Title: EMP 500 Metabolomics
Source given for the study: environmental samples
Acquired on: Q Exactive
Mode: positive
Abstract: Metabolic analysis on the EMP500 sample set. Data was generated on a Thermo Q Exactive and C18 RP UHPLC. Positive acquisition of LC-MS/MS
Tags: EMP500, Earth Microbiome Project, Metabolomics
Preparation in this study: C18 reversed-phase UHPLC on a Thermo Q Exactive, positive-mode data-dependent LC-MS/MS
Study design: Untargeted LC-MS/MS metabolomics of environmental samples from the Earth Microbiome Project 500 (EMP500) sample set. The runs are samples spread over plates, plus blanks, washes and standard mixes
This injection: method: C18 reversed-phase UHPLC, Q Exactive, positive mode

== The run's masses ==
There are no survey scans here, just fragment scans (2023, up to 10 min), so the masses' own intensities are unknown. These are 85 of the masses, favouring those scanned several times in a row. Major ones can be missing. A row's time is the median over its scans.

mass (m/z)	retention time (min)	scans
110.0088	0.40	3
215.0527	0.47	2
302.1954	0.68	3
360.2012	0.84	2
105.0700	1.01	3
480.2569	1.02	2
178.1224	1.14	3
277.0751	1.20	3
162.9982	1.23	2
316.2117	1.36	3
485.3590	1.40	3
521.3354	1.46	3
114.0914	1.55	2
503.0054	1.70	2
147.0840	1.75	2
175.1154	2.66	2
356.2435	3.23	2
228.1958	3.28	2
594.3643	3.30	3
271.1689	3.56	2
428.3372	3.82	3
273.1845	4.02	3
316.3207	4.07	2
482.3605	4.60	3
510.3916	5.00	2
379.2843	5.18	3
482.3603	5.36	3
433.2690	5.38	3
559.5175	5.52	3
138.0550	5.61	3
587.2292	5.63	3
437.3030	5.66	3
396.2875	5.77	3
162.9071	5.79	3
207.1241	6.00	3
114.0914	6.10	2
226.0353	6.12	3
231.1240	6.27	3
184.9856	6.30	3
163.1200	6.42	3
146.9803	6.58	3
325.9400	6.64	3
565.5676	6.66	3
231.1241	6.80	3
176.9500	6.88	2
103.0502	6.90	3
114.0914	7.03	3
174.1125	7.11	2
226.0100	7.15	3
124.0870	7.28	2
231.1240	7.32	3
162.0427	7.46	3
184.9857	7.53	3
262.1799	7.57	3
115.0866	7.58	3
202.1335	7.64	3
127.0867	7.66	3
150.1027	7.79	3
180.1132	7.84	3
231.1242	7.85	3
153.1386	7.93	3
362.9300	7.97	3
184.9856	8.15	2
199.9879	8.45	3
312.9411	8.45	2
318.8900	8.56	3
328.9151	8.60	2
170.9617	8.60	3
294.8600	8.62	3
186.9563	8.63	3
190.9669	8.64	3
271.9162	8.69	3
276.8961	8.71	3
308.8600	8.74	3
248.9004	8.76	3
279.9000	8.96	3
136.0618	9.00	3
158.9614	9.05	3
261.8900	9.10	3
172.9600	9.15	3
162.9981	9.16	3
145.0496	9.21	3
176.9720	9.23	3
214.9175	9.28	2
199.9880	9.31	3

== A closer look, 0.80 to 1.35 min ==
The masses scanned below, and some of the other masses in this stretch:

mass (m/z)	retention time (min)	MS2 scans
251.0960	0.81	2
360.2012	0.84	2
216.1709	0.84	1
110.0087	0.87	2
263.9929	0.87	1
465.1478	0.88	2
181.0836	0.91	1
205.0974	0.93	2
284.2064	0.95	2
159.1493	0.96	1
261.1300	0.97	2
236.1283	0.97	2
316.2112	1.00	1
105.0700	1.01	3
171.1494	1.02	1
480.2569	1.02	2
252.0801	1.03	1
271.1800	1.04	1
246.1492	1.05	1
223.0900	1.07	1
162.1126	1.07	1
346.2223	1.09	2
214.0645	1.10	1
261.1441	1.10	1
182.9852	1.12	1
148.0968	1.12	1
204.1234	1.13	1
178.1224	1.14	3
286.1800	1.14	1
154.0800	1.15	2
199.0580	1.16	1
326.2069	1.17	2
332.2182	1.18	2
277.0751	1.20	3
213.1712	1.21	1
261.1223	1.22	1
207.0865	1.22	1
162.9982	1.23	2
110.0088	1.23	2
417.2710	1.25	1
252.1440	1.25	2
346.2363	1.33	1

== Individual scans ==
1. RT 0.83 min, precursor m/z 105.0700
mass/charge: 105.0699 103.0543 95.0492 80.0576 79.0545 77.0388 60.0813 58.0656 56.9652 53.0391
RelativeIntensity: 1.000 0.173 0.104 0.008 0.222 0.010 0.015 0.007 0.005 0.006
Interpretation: Ion formula C8H9+; adduct and structure open.

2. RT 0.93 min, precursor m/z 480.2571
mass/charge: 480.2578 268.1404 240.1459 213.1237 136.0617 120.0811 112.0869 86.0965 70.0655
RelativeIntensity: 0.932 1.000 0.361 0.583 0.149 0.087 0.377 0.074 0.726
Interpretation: Ion formula probably C22H30N11O2+. Another ion of the same compound would help confirm this.
Assigned peaks: m/z 70.0655 C4H8N+; m/z 86.0965 C5H12N+; m/z 112.0869 C5H10N3+; m/z 120.0811 C8H10N+; m/z 136.0617 C5H6N5+; m/z 240.1459 C10H18N5O2+; m/z 268.1404 C9H16N8O2+•; m/z 480.2578 precursor

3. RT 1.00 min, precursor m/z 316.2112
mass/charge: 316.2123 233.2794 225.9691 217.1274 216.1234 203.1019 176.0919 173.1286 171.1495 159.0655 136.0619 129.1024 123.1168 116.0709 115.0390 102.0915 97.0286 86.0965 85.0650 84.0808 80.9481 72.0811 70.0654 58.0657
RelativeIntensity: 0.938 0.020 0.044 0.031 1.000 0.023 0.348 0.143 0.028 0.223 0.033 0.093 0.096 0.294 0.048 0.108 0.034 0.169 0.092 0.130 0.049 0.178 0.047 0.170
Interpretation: Likely formula C16H29NO5 ([M+H]+, ion C16H30NO5+).
Structure candidates for C16H29NO5 [M+H]+, most likely first: 0.09 C=C(CC(=O)OC)OOCCN1C(C)(C)CC(O)CC1(C)C; 0.05 COC(=O)CCC(=O)OCCN1C(C)(C)CC(O)CC1(C)C; 0.86 something else
Assigned peaks: m/z 58.0657 C3H8N+; m/z 70.0654 C4H8N+; m/z 72.0811 C4H10N+; m/z 84.0808 C5H10N+; m/z 85.0650 C5H9O+; m/z 86.0965 C5H12N+; m/z 102.0915 C5H12NO+; m/z 115.0390 C5H7O3+; m/z 116.0709 C5H10NO2+; m/z 123.1168 C9H15+ (loss of C7H15NO5); m/z 159.0655 C7H11O4+ (loss of C9H19NO); m/z 176.0919 C7H14NO4+ (loss of C9H16O); m/z 216.1234 C10H18NO4+ (loss of C6H12O); m/z 316.2123 precursor

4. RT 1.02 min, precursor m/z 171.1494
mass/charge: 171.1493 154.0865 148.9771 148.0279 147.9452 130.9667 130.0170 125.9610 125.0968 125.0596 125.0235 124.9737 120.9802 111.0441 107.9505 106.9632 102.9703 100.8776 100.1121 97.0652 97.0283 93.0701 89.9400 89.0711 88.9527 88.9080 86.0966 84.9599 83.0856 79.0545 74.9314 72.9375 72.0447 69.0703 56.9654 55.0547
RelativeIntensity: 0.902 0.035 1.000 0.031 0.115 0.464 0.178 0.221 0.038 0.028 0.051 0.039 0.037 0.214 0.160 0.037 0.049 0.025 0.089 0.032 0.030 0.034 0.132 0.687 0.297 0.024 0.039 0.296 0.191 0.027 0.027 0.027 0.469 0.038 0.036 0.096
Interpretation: Ion formula probably C9H19N2O+. Much of the strong signal is not assigned to this ion.

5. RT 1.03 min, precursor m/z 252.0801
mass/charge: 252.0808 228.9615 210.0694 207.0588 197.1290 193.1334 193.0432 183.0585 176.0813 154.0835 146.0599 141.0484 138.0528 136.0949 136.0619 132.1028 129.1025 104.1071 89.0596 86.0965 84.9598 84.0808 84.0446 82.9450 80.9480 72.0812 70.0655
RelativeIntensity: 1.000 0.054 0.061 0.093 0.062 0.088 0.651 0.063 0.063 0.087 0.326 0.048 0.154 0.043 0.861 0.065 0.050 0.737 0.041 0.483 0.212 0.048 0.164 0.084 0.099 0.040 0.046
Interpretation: Precursor loses CH3NO to 207.0588. Fragments with one fitting formula: 86.0965 C5H12N+, 84.0808 C5H10N+, 84.0446 C4H6NO+, 70.0655 C4H8N+. No formula scored well. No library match.

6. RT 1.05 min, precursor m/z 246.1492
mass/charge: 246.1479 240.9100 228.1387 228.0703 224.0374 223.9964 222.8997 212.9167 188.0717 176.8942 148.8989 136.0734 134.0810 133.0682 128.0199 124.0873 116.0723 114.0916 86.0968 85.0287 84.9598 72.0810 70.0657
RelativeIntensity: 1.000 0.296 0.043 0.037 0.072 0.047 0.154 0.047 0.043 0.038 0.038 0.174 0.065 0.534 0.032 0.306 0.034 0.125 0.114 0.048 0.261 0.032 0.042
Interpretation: Fragments with one fitting formula: 114.0916 C6H12NO+, 86.0968 C5H12N+, 85.0287 C4H5O2+, 72.0810 C4H10N+, 70.0657 C4H8N+. No formula scored well. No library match.

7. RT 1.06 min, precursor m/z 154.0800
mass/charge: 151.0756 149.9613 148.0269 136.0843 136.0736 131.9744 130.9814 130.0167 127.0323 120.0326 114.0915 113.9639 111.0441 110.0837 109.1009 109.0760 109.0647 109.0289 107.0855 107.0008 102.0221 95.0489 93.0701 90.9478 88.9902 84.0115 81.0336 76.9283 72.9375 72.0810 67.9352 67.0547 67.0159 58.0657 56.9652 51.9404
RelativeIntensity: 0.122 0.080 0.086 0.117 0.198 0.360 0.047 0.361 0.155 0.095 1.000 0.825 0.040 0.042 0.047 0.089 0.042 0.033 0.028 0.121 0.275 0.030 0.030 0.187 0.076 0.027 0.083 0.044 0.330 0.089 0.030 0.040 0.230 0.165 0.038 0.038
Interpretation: No formula scored well. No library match.

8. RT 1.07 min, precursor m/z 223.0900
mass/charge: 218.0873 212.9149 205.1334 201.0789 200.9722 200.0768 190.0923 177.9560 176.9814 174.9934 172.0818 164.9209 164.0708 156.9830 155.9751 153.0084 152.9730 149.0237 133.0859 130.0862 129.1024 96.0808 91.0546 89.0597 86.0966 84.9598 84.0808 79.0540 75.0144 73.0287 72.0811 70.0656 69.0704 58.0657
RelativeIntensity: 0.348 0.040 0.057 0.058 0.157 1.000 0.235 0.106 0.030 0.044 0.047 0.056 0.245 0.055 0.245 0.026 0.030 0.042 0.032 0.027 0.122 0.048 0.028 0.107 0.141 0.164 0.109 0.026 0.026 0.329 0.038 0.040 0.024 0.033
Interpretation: Fragments with one fitting formula: 84.0808 C5H10N+. No formula scored well. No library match.

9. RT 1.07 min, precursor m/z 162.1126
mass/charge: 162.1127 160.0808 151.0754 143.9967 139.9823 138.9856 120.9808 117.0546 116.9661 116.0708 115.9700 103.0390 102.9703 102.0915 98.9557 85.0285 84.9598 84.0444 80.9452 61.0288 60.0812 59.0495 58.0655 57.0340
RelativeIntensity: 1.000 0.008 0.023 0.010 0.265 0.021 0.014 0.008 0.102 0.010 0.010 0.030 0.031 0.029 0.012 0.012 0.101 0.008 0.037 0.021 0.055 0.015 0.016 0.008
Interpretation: Ion formula C7H16NO3+; adduct and structure open.

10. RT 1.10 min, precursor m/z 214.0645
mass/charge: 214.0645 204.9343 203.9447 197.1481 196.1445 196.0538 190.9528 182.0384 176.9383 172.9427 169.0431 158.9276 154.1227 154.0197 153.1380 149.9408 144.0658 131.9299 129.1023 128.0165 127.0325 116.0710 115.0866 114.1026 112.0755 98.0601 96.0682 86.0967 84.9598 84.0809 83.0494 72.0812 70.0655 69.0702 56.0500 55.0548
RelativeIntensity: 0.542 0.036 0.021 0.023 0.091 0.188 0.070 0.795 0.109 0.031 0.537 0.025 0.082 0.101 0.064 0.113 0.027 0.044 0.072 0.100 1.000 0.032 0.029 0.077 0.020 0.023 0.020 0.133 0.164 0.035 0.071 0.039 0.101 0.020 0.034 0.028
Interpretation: Ion formula probably C8H12N3O2S+.
Assigned peaks: m/z 70.0655 C4H8N+ (loss of C4H4N2O2S); m/z 83.0494 C5H7O+ (loss of C3H5N3OS); m/z 86.0967 C5H12N+ (loss of C3N2O2S); m/z 114.1026 C5H12N3+ (loss of C3O2S); m/z 127.0325 C5H7N2S+ (loss of C3H5NO2); m/z 128.0165 C5H6NOS+ (loss of C3H6N2O); m/z 154.0197 C6H6N2OS+•; m/z 169.0431 C7H9N2OS+ (loss of CH3NO); m/z 182.0384 C7H8N3OS+ (loss of CH4O); m/z 196.0538 C8H10N3OS+ (loss of H2O); m/z 214.0645 precursor

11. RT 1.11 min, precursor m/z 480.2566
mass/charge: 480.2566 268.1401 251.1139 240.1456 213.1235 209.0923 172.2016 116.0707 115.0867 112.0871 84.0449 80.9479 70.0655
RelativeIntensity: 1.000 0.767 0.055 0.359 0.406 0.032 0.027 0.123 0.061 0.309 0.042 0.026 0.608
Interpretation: Fragments with one fitting formula: 116.0707 C5H10NO2+, 115.0867 C5H11N2O+, 112.0871 C5H10N3+, 84.0449 C4H6NO+, 70.0655 C4H8N+. No formula scored well. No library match.

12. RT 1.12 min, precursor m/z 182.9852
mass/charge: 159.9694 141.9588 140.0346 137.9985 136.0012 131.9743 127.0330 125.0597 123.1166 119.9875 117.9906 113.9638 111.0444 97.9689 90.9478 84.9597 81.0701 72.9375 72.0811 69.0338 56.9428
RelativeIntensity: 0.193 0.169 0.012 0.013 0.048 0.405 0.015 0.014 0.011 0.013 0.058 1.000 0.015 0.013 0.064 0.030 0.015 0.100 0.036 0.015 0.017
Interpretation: Reads as inorganic or metal-containing ion.

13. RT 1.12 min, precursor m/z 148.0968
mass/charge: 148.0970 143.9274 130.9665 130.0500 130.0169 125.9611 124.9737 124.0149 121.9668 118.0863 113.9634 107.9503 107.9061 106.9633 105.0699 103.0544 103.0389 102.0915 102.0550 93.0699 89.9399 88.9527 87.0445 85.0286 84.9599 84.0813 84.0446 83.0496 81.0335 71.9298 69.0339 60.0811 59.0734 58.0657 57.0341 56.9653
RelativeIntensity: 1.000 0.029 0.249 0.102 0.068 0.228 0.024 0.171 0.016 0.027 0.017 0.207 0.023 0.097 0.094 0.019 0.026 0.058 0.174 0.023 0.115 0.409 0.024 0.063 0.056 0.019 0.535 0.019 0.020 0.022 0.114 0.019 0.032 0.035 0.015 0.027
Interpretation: Ion formula C6H14NO3+; adduct and structure open.

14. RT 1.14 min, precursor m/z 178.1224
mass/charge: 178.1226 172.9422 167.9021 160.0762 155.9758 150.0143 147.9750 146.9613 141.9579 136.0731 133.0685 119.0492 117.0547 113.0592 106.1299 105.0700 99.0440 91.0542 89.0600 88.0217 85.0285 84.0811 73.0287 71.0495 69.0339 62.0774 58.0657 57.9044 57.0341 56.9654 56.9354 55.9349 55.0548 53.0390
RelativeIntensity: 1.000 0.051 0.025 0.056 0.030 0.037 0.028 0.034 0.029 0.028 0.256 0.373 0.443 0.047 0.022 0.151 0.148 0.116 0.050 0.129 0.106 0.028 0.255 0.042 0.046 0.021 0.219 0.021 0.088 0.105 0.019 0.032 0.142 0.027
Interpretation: Ion formula probably C11H16NO+. This scan alone may not settle the call.

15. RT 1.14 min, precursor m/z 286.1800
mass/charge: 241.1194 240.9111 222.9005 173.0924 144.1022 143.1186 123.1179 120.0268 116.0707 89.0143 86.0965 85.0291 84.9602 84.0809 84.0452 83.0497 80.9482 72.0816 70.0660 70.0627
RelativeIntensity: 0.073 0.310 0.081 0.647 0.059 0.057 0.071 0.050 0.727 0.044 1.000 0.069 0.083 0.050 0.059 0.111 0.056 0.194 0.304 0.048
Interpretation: Ion formula probably C18H24NO2+.
Assigned peaks: m/z 70.0660 C4H8N+; m/z 72.0816 C4H10N+; m/z 83.0497 C5H7O+; m/z 84.0452 C4H6NO+; m/z 84.0809 C5H10N+; m/z 85.0291 C4H5O2+; m/z 86.0965 C5H12N+; m/z 116.0707 C5H10NO2+ (loss of C13H14); m/z 123.1179 C9H15+ (loss of C9H9NO2); m/z 144.1022 C7H14NO2+ (loss of C11H10)

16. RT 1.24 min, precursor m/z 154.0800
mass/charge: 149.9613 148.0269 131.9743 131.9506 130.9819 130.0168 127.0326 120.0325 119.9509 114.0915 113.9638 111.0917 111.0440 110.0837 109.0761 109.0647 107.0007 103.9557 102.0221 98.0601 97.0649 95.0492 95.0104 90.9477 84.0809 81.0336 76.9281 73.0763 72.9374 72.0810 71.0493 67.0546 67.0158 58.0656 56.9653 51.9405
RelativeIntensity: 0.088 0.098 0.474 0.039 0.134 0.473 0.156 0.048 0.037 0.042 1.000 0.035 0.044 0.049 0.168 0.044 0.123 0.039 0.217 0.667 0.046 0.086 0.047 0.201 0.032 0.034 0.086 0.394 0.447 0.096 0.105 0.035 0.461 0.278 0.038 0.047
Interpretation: No formula scored well. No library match.

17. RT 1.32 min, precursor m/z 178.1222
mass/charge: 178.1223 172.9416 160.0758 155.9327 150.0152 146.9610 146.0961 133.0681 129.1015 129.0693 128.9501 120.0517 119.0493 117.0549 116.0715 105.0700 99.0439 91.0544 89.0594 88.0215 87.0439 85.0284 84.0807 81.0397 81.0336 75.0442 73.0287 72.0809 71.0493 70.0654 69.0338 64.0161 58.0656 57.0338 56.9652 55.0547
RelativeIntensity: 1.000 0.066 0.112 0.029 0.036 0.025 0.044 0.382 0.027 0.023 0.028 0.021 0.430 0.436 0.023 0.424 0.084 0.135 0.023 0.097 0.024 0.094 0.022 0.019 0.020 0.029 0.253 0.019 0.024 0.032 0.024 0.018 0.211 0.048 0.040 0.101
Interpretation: Ion formula C11H16NO+; adduct and structure open. This scan alone may not settle the call.

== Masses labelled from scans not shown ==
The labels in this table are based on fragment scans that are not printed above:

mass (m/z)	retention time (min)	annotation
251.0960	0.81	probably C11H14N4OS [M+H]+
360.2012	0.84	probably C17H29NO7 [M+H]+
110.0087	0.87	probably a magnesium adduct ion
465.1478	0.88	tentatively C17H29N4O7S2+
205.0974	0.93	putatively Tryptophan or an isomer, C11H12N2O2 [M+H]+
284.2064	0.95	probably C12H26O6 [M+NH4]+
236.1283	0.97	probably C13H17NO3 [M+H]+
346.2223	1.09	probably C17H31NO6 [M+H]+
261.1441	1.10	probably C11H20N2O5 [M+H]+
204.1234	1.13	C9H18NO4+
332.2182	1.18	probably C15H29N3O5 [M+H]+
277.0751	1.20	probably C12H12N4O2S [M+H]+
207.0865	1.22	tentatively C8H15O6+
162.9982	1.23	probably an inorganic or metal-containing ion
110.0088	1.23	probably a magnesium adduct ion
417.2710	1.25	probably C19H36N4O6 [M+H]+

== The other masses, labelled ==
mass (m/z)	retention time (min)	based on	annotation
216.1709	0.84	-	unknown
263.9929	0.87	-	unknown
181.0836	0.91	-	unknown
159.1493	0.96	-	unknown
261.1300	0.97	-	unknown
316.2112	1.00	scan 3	probably C16H29NO5 [M+H]+
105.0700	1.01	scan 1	probably C8H9+
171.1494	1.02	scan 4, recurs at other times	tentatively C9H19N2O+ (the spectrum may be mixed) (perhaps background, or a peak's tail)
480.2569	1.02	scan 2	tentatively C22H30N11O2+
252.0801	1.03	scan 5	unknown
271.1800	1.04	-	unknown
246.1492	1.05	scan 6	unknown
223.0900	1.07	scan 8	unknown
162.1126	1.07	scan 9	probably C7H16NO3+
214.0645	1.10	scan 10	tentatively C8H12N3O2S+
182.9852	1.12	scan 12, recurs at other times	probably an inorganic or metal-containing ion (perhaps background, or a peak's tail)
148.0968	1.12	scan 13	probably C6H14NO3+
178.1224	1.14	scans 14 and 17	tentatively C11H16NO+
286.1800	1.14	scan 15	tentatively C18H24NO2+
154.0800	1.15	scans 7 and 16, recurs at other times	unknown (perhaps background, or a peak's tail)
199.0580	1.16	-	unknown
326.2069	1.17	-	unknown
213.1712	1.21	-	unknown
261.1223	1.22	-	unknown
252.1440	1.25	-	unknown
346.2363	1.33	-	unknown